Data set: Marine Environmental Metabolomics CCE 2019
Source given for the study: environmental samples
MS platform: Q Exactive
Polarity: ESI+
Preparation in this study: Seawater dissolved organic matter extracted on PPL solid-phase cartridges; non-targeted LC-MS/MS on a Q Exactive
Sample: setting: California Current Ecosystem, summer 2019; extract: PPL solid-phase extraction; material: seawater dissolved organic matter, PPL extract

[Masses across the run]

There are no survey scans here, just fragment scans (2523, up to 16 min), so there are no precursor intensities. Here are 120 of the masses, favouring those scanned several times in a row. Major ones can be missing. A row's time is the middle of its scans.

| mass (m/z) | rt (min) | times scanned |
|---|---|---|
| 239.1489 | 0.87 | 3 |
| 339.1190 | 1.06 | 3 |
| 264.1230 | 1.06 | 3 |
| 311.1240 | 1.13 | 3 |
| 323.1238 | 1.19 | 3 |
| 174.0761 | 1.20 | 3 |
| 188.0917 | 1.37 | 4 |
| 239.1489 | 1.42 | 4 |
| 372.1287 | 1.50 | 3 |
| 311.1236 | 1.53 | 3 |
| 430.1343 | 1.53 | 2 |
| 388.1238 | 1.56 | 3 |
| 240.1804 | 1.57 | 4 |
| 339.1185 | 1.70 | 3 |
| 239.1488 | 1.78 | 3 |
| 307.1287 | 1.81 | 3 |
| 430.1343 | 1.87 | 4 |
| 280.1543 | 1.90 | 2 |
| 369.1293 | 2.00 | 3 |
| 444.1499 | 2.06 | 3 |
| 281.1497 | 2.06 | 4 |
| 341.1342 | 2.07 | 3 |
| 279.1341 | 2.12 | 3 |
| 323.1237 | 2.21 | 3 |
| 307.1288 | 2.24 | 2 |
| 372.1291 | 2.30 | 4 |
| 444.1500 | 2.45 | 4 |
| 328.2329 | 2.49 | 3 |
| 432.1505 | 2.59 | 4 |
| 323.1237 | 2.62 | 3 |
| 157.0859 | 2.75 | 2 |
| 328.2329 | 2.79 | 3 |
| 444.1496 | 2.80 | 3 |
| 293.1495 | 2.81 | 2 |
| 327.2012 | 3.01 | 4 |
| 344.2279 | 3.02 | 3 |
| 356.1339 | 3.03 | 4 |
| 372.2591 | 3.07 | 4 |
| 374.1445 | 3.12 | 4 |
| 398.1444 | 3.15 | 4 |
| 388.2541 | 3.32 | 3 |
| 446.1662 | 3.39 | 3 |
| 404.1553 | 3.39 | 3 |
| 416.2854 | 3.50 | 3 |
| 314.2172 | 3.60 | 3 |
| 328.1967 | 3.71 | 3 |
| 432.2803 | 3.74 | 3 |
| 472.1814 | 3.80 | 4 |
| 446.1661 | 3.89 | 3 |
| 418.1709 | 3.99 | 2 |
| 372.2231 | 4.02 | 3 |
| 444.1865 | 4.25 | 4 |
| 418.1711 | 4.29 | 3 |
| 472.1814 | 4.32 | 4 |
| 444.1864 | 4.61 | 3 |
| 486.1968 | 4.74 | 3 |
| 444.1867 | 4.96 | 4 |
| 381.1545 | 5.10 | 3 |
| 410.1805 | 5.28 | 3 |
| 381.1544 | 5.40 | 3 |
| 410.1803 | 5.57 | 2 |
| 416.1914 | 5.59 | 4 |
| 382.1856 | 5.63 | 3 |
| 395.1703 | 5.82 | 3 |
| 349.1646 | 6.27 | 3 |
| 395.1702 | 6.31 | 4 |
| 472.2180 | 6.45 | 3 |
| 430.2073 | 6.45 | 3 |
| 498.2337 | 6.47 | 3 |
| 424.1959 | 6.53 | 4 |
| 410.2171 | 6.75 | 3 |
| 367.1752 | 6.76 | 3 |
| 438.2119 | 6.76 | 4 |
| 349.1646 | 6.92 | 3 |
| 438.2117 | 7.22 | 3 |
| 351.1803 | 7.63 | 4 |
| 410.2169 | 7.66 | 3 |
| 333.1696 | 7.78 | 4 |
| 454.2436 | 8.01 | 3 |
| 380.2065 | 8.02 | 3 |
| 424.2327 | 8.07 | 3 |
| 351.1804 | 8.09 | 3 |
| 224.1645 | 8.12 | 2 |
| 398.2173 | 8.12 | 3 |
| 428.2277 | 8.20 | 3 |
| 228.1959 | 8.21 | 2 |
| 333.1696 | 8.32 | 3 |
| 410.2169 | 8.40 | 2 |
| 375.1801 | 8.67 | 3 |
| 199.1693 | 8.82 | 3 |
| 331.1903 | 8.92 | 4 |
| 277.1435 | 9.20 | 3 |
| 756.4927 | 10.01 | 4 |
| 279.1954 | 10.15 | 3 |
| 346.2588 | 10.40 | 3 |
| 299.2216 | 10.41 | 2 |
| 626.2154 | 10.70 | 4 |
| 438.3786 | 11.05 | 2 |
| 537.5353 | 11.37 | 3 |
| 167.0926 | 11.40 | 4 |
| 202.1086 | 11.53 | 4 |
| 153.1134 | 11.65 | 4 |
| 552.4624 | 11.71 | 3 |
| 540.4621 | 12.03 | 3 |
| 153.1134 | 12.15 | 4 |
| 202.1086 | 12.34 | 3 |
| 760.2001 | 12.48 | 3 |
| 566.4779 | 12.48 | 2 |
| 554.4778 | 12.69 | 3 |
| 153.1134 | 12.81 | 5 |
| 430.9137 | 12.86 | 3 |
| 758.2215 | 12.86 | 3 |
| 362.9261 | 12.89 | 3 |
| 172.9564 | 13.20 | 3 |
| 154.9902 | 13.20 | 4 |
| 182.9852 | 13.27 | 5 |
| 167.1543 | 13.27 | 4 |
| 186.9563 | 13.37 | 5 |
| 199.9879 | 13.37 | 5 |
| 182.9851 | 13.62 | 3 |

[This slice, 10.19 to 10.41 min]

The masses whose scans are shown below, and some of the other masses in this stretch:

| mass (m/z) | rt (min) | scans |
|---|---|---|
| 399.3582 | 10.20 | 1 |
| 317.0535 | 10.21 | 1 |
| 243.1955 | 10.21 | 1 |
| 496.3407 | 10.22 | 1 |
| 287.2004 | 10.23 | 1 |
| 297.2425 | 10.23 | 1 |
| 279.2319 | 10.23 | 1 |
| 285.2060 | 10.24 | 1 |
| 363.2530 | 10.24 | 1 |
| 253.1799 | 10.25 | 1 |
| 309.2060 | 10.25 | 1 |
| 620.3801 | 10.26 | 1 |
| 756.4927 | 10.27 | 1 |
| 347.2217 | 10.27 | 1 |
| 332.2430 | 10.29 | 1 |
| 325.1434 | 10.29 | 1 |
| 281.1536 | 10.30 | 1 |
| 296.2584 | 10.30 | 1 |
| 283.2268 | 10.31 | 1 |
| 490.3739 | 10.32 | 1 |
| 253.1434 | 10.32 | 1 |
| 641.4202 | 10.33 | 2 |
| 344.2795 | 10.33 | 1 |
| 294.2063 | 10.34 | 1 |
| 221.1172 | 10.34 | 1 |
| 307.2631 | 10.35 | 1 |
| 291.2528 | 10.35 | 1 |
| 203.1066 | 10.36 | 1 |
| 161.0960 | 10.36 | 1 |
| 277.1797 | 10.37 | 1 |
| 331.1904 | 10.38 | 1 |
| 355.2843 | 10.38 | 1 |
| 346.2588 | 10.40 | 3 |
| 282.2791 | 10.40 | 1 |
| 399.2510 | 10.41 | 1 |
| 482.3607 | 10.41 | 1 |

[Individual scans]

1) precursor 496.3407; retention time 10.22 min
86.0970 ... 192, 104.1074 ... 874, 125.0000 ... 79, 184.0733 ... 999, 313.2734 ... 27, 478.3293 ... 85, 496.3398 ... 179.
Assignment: LPC 16:0, C24H50NO7P, [M+H]+; lysophosphatidylcholine by its class-specific fragments.
Fragment ions: 86.0970: C5H12N+; 104.1074: C5H14NO+; 125.0000: C2H6O4P+; 184.0733: C5H15NO4P+; 496.3398: precursor

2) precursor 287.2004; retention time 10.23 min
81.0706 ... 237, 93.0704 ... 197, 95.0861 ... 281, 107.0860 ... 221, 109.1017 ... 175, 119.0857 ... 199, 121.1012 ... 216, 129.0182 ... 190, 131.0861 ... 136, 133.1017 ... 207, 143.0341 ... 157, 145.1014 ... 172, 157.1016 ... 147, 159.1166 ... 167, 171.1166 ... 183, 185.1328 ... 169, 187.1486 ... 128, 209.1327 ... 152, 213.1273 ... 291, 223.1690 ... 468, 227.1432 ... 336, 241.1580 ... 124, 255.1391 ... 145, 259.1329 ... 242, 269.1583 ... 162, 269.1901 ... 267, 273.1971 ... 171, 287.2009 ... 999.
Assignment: Ion formula C19H27O2+; adduct and structure open. Estimated probability 0.99.
Fragment ions: 81.0706: C6H9+; 93.0704: C7H9+; 95.0861: C7H11+; 107.0860: C8H11+; 109.1017: C8H13+; 119.0857: C9H11+; 121.1012: C9H13+; 131.0861: C10H11+; 133.1017: C10H13+; 145.1014: C11H13+; 157.1016: C12H13+; 159.1166: C12H15+; 171.1166: C13H15+; 185.1328: C14H17+; 187.1486: C14H19+; 209.1327: C16H17+; 213.1273: C15H17O+ loss of C4H10O; 227.1432: C16H19O+ loss of C3H8O; 269.1901: C19H25O+ loss of H2O; 287.2009: precursor

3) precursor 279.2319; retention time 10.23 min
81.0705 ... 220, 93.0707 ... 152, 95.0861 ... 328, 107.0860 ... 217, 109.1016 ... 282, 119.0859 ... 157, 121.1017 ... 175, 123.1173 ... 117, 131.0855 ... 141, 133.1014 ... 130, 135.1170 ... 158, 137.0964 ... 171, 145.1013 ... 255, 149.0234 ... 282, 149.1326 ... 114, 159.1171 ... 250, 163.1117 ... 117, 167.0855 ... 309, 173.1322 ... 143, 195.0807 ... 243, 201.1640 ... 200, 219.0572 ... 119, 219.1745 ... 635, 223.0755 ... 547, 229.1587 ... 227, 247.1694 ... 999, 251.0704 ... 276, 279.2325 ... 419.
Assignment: Ion formula C18H31O2+; adduct and structure open. A better scan would help confirm this.

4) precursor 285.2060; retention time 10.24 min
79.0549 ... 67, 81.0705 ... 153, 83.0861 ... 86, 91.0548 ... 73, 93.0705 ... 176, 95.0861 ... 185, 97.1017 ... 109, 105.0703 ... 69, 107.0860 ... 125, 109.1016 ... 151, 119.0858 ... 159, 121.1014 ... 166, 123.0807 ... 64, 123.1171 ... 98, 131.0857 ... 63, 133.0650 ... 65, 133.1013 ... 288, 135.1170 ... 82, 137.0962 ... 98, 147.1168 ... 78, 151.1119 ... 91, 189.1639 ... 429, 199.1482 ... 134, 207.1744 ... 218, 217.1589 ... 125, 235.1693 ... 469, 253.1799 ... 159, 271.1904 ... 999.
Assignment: Ion C16H29O4+, likely [M+H]+ of C16H28O4; structure open. Estimated probability 0.90.
Fragment ions: 79.0549: C6H7+; 81.0705: C6H9+; 83.0861: C6H11+; 91.0548: C7H7+; 93.0705: C7H9+; 95.0861: C7H11+; 97.1017: C7H13+; 105.0703: C8H9+; 107.0860: C8H11+; 109.1016: C8H13+; 119.0858: C9H11+; 121.1014: C9H13+; 123.0807: C8H11O+; 123.1171: C9H15+; 131.0857: C10H11+; 133.0650: C9H9O+; 133.1013: C10H13+; 135.1170: C10H15+; 137.0962: C9H13O+; 147.1168: C11H15+; 151.1119: C10H15O+; 189.1639: C14H21+; 199.1482: C15H19+; 207.1744: C14H23O+ loss of C2H6O3; 217.1589: C15H21O+; 235.1693: C15H23O2+; 253.1799: C15H25O3+ loss of CH4O; 271.1904: C15H27O4+ loss of CH2

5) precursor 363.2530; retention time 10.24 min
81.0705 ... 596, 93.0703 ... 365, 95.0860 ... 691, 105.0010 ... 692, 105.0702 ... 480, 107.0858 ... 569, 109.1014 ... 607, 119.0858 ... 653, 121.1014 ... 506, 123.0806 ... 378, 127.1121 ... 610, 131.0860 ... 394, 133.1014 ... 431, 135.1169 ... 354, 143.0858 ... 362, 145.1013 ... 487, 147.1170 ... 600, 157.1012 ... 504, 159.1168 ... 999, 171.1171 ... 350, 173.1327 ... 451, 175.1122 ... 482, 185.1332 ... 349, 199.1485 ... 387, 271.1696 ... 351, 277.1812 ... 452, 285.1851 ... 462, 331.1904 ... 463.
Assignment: Ion formula C22H35O4+; adduct and structure open. Estimated probability 1.00.
Fragment ions: 81.0705: C6H9+; 93.0703: C7H9+; 95.0860: C7H11+; 105.0702: C8H9+; 107.0858: C8H11+; 109.1014: C8H13+; 119.0858: C9H11+; 121.1014: C9H13+; 123.0806: C8H11O+; 127.1121: C8H15O+; 131.0860: C10H11+; 133.1014: C10H13+; 135.1169: C10H15+; 143.0858: C11H11+; 145.1013: C11H13+; 147.1170: C11H15+; 157.1012: C12H13+; 159.1168: C12H15+; 171.1171: C13H15+; 173.1327: C13H17+; 175.1122: C12H15O+; 185.1332: C14H17+; 199.1485: C15H19+; 277.1812: C17H25O3+ loss of C5H10O; 285.1851: C19H25O2+

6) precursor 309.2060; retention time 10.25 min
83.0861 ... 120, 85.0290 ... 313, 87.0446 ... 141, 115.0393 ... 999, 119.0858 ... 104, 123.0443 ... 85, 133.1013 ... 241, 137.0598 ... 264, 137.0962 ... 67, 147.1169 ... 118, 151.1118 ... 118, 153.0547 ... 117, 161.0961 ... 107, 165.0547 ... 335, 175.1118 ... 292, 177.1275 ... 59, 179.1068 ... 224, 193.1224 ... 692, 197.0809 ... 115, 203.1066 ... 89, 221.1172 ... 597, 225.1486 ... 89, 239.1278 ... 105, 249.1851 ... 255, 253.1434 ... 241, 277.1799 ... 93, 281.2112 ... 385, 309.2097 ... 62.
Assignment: Ion formula C18H29O4+; adduct and structure open. Estimated probability 1.00.
Fragment ions: 83.0861: C6H11+; 85.0290: C4H5O2+; 87.0446: C4H7O2+; 115.0393: C5H7O3+; 119.0858: C9H11+; 123.0443: C7H7O2+; 133.1013: C10H13+; 137.0598: C8H9O2+; 137.0962: C9H13O+; 147.1169: C11H15+; 151.1118: C10H15O+; 153.0547: C8H9O3+; 161.0961: C11H13O+; 165.0547: C9H9O3+; 175.1118: C12H15O+; 177.1275: C12H17O+; 179.1068: C11H15O2+; 193.1224: C12H17O2+; 197.0809: C10H13O4+; 221.1172: C13H17O3+ loss of C5H12O; 225.1486: C13H21O3+ loss of C5H8O; 239.1278: C13H19O4+ loss of C5H10; 249.1851: C16H25O2+ loss of C2H4O2; 253.1434: C14H21O4+ loss of C4H8; 277.1799: C17H25O3+ loss of CH4O; 281.2112: C17H29O3+ loss of CO; 309.2097: precursor

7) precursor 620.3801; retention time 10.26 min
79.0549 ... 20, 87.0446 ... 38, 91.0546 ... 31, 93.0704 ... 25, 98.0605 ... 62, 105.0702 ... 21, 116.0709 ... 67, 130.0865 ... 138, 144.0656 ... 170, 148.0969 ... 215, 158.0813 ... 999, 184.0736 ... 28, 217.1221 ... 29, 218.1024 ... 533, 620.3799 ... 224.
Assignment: Candidate ion formulas, none certain: C34H54NO9+, score 0.63. Under C34H54NO9+: assigned ions: 218.1024 C9H16NO5+, 158.0813 C7H12NO3+.

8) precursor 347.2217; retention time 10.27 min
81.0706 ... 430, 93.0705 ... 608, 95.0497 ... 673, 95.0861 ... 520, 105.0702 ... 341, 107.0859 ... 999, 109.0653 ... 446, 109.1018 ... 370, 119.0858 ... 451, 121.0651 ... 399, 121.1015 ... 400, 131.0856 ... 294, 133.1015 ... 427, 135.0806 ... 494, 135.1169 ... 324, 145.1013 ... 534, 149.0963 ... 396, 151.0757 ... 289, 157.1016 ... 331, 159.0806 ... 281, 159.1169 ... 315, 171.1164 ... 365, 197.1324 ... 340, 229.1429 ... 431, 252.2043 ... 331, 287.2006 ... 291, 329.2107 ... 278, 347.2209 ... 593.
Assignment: Ion formula C21H31O4+; adduct and structure open. Estimated probability 1.00.
Fragment ions: 81.0706: C6H9+; 93.0705: C7H9+; 95.0497: C6H7O+; 95.0861: C7H11+; 105.0702: C8H9+; 107.0859: C8H11+; 109.0653: C7H9O+; 109.1018: C8H13+; 119.0858: C9H11+; 121.0651: C8H9O+; 121.1015: C9H13+; 131.0856: C10H11+; 133.1015: C10H13+; 135.0806: C9H11O+; 135.1169: C10H15+; 145.1013: C11H13+; 149.0963: C10H13O+; 151.0757: C9H11O2+; 157.1016: C12H13+; 159.0806: C11H11O+; 159.1169: C12H15+; 197.1324: C15H17+; 287.2006: C19H27O2+ loss of C2H4O2; 347.2209: precursor

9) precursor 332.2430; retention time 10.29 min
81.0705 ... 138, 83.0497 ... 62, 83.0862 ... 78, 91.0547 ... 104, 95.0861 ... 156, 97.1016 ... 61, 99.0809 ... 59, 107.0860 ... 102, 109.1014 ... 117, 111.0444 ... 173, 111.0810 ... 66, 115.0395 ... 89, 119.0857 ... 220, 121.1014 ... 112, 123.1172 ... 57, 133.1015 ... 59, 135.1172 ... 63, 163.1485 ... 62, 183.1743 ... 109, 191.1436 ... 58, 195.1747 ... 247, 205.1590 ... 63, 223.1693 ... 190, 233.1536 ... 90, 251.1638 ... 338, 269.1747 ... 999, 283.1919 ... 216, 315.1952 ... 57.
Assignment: Ion C17H34NO5+, likely [M+NH4]+ of C17H30O5; structure open. Estimated probability 0.94.
Fragment ions: 81.0705: C6H9+; 83.0497: C5H7O+; 83.0862: C6H11+; 91.0547: C7H7+; 95.0861: C7H11+; 97.1016: C7H13+; 99.0809: C6H11O+; 107.0860: C8H11+; 109.1014: C8H13+; 111.0444: C6H7O2+; 111.0810: C7H11O+; 115.0395: C5H7O3+; 119.0857: C9H11+; 121.1014: C9H13+; 123.1172: C9H15+; 133.1015: C10H13+; 135.1172: C10H15+; 163.1485: C12H19+; 183.1743: C12H23O+; 195.1747: C13H23O+; 205.1590: C14H21O+; 223.1693: C14H23O2+; 233.1536: C15H21O2+; 269.1747: C15H25O4+; 283.1919: C16H27O4+

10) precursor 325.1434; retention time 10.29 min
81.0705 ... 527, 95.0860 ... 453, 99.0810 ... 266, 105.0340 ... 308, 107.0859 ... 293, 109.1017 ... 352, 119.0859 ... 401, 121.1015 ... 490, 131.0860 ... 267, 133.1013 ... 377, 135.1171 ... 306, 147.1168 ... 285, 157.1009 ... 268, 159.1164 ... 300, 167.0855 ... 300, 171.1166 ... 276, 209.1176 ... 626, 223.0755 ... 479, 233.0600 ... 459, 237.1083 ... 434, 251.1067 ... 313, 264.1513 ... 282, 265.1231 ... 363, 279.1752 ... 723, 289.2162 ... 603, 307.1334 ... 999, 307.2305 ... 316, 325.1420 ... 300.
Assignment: Best ion formula, uncertain: C20H21O4+. Estimated probability 0.84.
Fragment ions: 81.0705: C6H9+; 95.0860: C7H11+; 99.0810: C6H11O+; 105.0340: C7H5O+; 107.0859: C8H11+; 109.1017: C8H13+; 119.0859: C9H11+; 121.1015: C9H13+; 131.0860: C10H11+; 133.1013: C10H13+; 135.1171: C10H15+; 147.1168: C11H15+; 157.1009: C12H13+; 159.1164: C12H15+; 167.0855: C13H11+; 171.1166: C13H15+; 209.1176: C12H17O3+; 223.0755: C15H11O2+; 251.1067: C17H15O2+ loss of C3H6O2; 264.1513: C19H20O+•; 265.1231: C18H17O2+ loss of C2H4O2; 307.1334: C20H19O3+ loss of H2O; 325.1420: precursor

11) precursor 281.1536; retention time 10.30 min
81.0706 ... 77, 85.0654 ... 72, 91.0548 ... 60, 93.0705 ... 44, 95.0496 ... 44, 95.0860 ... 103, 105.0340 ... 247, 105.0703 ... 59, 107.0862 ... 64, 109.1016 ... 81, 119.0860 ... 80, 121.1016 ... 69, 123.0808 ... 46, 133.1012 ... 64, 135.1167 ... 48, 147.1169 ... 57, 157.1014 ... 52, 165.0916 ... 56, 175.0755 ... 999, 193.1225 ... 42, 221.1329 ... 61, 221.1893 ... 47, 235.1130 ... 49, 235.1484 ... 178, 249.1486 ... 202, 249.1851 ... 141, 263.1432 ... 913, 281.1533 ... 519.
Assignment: Ion formula C19H21O2+; adduct and structure open. Estimated probability 0.99.
Fragment ions: 81.0706: C6H9+; 85.0654: C5H9O+; 91.0548: C7H7+; 93.0705: C7H9+; 95.0496: C6H7O+; 95.0860: C7H11+; 105.0340: C7H5O+; 105.0703: C8H9+; 107.0862: C8H11+; 109.1016: C8H13+; 119.0860: C9H11+; 121.1016: C9H13+; 123.0808: C8H11O+; 133.1012: C10H13+; 135.1167: C10H15+; 147.1169: C11H15+; 157.1014: C12H13+; 165.0916: C10H13O2+; 175.0755: C11H11O2+; 193.1225: C12H17O2+ loss of C7H4; 221.1329: C17H17+ loss of C2H4O2; 235.1130: C17H15O+ loss of C2H6O; 235.1484: C18H19+ loss of CH2O2; 263.1432: C19H19O+ loss of H2O; 281.1533: precursor

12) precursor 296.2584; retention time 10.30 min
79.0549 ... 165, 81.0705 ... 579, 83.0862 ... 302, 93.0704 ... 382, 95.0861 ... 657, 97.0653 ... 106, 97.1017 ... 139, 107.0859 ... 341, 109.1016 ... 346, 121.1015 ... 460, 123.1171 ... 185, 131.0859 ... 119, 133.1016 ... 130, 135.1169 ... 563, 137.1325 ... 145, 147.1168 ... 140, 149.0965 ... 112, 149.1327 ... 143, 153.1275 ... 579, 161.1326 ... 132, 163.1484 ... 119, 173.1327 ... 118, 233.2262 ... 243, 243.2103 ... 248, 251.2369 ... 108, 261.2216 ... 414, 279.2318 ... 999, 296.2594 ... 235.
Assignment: Ion formula C18H34NO2+; adduct and structure open. Estimated probability 1.00.
Fragment ions: 79.0549: C6H7+; 81.0705: C6H9+; 83.0862: C6H11+; 93.0704: C7H9+; 95.0861: C7H11+; 97.0653: C6H9O+; 97.1017: C7H13+; 107.0859: C8H11+; 109.1016: C8H13+; 121.1015: C9H13+; 123.1171: C9H15+; 131.0859: C10H11+; 133.1016: C10H13+; 135.1169: C10H15+; 137.1325: C10H17+; 147.1168: C11H15+; 149.0965: C10H13O+; 149.1327: C11H17+; 153.1275: C10H17O+; 161.1326: C12H17+; 163.1484: C12H19+; 233.2262: C17H29+ loss of CH5NO2; 251.2369: C17H31O+ loss of CH3NO; 261.2216: C18H29O+ loss of H2O + NH3; 279.2318: C18H31O2+ loss of NH3; 296.2594: precursor

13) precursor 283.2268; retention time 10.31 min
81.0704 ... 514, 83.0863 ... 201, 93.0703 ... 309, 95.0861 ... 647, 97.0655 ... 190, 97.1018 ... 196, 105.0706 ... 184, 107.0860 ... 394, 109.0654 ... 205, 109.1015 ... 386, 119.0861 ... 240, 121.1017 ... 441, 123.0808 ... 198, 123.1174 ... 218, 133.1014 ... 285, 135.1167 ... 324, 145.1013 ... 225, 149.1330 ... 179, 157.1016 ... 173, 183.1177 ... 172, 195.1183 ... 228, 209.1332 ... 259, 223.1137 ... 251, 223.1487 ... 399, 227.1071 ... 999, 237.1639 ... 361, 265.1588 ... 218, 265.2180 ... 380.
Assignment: Ion formula C17H31O3+; adduct and structure open. Estimated probability 0.99.
Fragment ions: 81.0704: C6H9+; 83.0863: C6H11+; 93.0703: C7H9+; 95.0861: C7H11+; 97.0655: C6H9O+; 97.1018: C7H13+; 105.0706: C8H9+; 107.0860: C8H11+; 109.0654: C7H9O+; 109.1015: C8H13+; 119.0861: C9H11+; 121.1017: C9H13+; 123.0808: C8H11O+; 123.1174: C9H15+; 133.1014: C10H13+; 135.1167: C10H15+; 145.1013: C11H13+; 149.1330: C11H17+; 265.2180: C17H29O2+ loss of H2O

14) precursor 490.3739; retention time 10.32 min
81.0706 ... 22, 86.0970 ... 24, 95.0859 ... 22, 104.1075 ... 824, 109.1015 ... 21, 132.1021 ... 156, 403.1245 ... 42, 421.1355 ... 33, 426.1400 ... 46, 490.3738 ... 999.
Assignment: [M+H]+ of C26H51NO7; probably LDGCC 16:0, CCCCCCCCCCCCCCCC(=O)OCC(O)COC(OCC[N+](C)(C)C)C(=O)[O-] or a near isomer. Estimated probability 0.81.
Fragment ions: 104.1075: C5H14NO+; 132.1021: C6H14NO2+; 490.3738: precursor

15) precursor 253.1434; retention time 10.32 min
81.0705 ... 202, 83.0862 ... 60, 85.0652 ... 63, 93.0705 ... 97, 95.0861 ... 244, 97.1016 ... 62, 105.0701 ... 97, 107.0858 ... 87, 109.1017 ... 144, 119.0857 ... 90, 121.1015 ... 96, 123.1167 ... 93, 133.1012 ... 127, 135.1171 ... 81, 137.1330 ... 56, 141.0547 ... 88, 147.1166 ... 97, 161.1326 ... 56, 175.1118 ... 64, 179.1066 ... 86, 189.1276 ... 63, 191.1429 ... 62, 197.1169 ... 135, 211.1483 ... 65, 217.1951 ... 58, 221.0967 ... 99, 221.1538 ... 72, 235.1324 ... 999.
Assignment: Ion C14H21O4+, likely [M+H]+ of C14H20O4; structure open.

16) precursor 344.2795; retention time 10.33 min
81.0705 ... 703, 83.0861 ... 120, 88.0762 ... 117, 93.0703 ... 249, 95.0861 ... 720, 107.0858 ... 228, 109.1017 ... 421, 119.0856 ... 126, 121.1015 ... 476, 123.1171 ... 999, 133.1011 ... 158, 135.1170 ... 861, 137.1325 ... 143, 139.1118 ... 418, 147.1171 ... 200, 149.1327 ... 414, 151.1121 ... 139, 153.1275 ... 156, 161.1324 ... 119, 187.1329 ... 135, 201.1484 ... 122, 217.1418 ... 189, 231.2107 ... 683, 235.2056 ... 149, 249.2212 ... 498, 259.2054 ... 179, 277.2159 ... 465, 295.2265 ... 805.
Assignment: Ion C19H38NO4+, likely [M+NH4]+ of C19H34O4; structure open. Estimated probability 0.97.
Fragment ions: 81.0705: C6H9+; 83.0861: C6H11+; 93.0703: C7H9+; 95.0861: C7H11+; 107.0858: C8H11+; 109.1017: C8H13+; 119.0856: C9H11+; 121.1015: C9H13+; 123.1171: C9H15+; 133.1011: C10H13+; 135.1170: C10H15+; 137.1325: C10H17+; 139.1118: C9H15O+; 147.1171: C11H15+; 149.1327: C11H17+; 151.1121: C10H15O+; 153.1275: C10H17O+; 161.1324: C12H17+; 187.1329: C10H19O3+; 201.1484: C11H21O3+; 231.2107: C17H27+; 235.2056: C16H27O+; 249.2212: C17H29O+

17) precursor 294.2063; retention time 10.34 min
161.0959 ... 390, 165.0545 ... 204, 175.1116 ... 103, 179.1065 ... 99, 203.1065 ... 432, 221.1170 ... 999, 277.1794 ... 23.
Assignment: Ion formula C17H28NO3+; adduct and structure open. Estimated probability 1.00.
Fragment ions: 161.0959: C11H13O+; 165.0545: C9H9O3+; 175.1116: C12H15O+; 179.1065: C11H15O2+; 221.1170: C13H17O3+ loss of C4H11N

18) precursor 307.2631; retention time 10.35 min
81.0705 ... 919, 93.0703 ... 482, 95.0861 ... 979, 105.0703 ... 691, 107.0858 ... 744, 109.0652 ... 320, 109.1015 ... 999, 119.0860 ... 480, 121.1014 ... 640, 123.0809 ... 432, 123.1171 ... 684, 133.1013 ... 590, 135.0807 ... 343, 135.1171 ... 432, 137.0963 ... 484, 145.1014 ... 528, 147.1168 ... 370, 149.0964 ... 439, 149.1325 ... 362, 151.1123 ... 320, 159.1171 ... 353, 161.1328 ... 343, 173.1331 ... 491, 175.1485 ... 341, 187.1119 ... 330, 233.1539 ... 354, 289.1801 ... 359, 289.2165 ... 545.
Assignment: Ion formula C20H35O2+; adduct and structure open. A better scan would help confirm this. Estimated probability 0.97.
Fragment ions: 81.0705: C6H9+; 93.0703: C7H9+; 95.0861: C7H11+; 105.0703: C8H9+; 107.0858: C8H11+; 109.0652: C7H9O+; 109.1015: C8H13+; 119.0860: C9H11+; 121.1014: C9H13+; 123.0809: C8H11O+; 123.1171: C9H15+; 133.1013: C10H13+; 135.0807: C9H11O+; 135.1171: C10H15+; 137.0963: C9H13O+; 145.1014: C11H13+; 147.1168: C11H15+; 149.0964: C10H13O+; 149.1325: C11H17+; 151.1123: C10H15O+; 159.1171: C12H15+; 161.1328: C12H17+; 175.1485: C13H19+

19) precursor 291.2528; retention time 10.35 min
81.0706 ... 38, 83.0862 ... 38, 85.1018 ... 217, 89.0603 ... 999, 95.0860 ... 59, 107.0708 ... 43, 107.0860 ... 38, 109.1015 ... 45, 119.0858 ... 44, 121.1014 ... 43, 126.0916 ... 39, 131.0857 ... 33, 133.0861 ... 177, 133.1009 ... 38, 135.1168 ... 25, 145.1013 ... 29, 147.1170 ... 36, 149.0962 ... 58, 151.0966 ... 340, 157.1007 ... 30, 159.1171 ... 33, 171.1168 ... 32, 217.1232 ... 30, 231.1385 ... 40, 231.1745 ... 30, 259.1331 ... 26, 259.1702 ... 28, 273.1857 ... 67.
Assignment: Ion C16H35O4+, likely [M+H]+ of C16H34O4; structure open. Estimated probability 0.94.
Fragment ions: 85.1018: C6H13+; 95.0860: C7H11+; 107.0708: C4H11O3+; 109.1015: C8H13+; 119.0858: C9H11+; 121.1014: C9H13+; 151.0966: C6H15O4+

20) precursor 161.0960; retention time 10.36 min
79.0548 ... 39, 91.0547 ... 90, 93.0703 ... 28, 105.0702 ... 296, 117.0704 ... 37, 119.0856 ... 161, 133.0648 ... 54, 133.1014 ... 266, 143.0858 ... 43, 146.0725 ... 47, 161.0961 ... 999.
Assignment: Ion formula C11H13O+; adduct and structure open. Estimated probability 1.00.
Fragment ions: 79.0548: C6H7+ loss of C5H6O; 91.0547: C7H7+ loss of C4H6O; 93.0703: C7H9+ loss of C4H4O; 105.0702: C8H9+ loss of C3H4O; 117.0704: C9H9+ loss of C2H4O; 119.0856: C9H11+ loss of C2H2O; 133.0648: C9H9O+ loss of C2H4; 133.1014: C10H13+ loss of CO; 143.0858: C11H11+ loss of H2O; 146.0725: C10H10O+•; 161.0961: precursor

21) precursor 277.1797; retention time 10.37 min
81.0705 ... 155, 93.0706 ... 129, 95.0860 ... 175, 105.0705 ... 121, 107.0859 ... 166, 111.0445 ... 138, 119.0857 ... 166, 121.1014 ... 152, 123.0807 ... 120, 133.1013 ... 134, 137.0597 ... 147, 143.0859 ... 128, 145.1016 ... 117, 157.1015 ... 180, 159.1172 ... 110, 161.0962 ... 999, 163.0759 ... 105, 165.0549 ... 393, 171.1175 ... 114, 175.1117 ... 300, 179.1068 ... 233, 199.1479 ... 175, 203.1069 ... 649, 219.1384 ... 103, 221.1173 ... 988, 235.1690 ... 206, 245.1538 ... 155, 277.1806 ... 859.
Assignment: Ion formula C17H25O3+; adduct and structure open. Estimated probability 1.00.
Fragment ions: 81.0705: C6H9+; 93.0706: C7H9+; 95.0860: C7H11+; 105.0705: C8H9+; 107.0859: C8H11+; 111.0445: C6H7O2+; 119.0857: C9H11+; 121.1014: C9H13+; 123.0807: C8H11O+; 133.1013: C10H13+; 137.0597: C8H9O2+; 143.0859: C11H11+; 145.1016: C11H13+; 157.1015: C12H13+; 159.1172: C12H15+; 161.0962: C11H13O+; 163.0759: C10H11O2+; 165.0549: C9H9O3+; 171.1175: C13H15+; 175.1117: C12H15O+; 179.1068: C11H15O2+ loss of C6H10O; 199.1479: C15H19+ loss of C2H6O3; 203.1069: C13H15O2+ loss of C4H10O; 219.1384: C14H19O2+ loss of C3H6O; 221.1173: C13H17O3+ loss of C4H8; 245.1538: C16H21O2+ loss of CH4O; 277.1806: precursor

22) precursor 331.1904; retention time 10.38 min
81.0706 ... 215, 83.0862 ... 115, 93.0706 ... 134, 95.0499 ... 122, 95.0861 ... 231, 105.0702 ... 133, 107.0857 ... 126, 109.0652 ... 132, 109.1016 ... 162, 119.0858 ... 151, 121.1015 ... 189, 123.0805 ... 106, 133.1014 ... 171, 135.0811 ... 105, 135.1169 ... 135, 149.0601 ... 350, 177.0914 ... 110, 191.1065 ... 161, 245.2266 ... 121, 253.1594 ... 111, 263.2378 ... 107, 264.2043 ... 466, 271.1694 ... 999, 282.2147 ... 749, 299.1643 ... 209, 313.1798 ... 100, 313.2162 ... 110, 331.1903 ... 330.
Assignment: Ion formula C20H27O4+; adduct and structure open. Estimated probability 0.99.
Fragment ions: 81.0706: C6H9+; 83.0862: C6H11+; 93.0706: C7H9+; 95.0499: C6H7O+; 95.0861: C7H11+; 105.0702: C8H9+; 107.0857: C8H11+; 109.0652: C7H9O+; 109.1016: C8H13+; 119.0858: C9H11+; 121.1015: C9H13+; 123.0805: C8H11O+; 133.1014: C10H13+; 135.0811: C9H11O+; 135.1169: C10H15+; 149.0601: C9H9O2+; 177.0914: C11H13O2+; 191.1065: C12H15O2+; 253.1594: C18H21O+ loss of C2H6O3; 271.1694: C18H23O2+ loss of C2H4O2; 299.1643: C19H23O3+ loss of CH4O; 331.1903: precursor

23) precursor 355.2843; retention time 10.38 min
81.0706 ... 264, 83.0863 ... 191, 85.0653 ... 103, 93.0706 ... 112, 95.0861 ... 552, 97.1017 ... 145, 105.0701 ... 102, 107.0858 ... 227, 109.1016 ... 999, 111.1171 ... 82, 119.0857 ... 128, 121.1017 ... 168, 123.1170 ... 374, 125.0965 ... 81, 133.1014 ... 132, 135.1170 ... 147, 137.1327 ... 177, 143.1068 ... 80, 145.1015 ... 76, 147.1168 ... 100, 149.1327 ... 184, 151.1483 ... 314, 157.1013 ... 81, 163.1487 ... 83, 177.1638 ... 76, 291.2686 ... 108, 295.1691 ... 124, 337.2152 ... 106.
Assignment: Ion formula C21H39O4+; adduct and structure open. Estimated probability 1.00.
Fragment ions: 81.0706: C6H9+; 83.0863: C6H11+; 85.0653: C5H9O+; 93.0706: C7H9+; 95.0861: C7H11+; 97.1017: C7H13+; 105.0701: C8H9+; 107.0858: C8H11+; 109.1016: C8H13+; 111.1171: C8H15+; 119.0857: C9H11+; 121.1017: C9H13+; 123.1170: C9H15+; 125.0965: C8H13O+; 133.1014: C10H13+; 135.1170: C10H15+; 137.1327: C10H17+; 143.1068: C8H15O2+; 145.1015: C11H13+; 147.1168: C11H15+; 149.1327: C11H17+; 151.1483: C11H19+; 157.1013: C12H13+; 163.1487: C12H19+; 177.1638: C13H21+; 291.2686: C20H35O+ loss of CH2O2 + H2O

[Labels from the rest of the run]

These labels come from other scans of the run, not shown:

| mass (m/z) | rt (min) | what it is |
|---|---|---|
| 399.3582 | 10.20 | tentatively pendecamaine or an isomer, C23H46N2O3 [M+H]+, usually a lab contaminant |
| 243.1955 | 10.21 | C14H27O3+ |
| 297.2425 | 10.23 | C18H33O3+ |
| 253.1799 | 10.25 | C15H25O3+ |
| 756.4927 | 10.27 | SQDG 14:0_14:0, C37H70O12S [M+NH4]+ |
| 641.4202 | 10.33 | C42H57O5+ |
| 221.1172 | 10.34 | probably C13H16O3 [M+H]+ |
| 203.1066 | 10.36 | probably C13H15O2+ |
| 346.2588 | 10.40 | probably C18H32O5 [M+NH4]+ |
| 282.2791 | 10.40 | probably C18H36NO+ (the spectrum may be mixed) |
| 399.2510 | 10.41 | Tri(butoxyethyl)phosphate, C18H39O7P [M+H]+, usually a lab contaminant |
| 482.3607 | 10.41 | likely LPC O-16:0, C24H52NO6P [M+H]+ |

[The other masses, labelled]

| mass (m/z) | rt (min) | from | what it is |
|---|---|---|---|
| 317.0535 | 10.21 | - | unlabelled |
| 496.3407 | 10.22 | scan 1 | LPC 16:0, C24H50NO7P [M+H]+ |
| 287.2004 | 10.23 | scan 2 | C19H27O2+ |
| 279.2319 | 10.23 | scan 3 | probably C18H31O2+ |
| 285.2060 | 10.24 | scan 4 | probably C16H28O4 [M+H]+ |
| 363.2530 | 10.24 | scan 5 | C22H35O4+ |
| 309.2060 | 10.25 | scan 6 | C18H29O4+ |
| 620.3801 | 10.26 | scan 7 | unlabelled |
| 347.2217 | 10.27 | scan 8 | C21H31O4+ |
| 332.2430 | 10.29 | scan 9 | probably C17H30O5 [M+NH4]+ |
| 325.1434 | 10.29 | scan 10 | tentatively C20H21O4+ |
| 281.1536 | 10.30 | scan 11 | C19H21O2+ |
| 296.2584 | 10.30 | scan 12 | C18H34NO2+ |
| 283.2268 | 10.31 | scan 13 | C17H31O3+ |
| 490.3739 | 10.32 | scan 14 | likely LDGCC 16:0 or an isomer, C26H51NO7 [M+H]+ |
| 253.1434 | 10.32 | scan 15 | probably C14H20O4 [M+H]+ |
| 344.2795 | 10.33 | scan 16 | probably C19H34O4 [M+NH4]+ |
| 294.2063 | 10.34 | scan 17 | C17H28NO3+ |
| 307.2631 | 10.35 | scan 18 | probably C20H35O2+ |
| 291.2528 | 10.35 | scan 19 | probably C16H34O4 [M+H]+ |
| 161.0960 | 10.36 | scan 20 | C11H13O+ |
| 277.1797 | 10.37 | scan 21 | C17H25O3+ |
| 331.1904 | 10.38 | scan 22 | C20H27O4+ |
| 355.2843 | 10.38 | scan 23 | C21H39O4+ |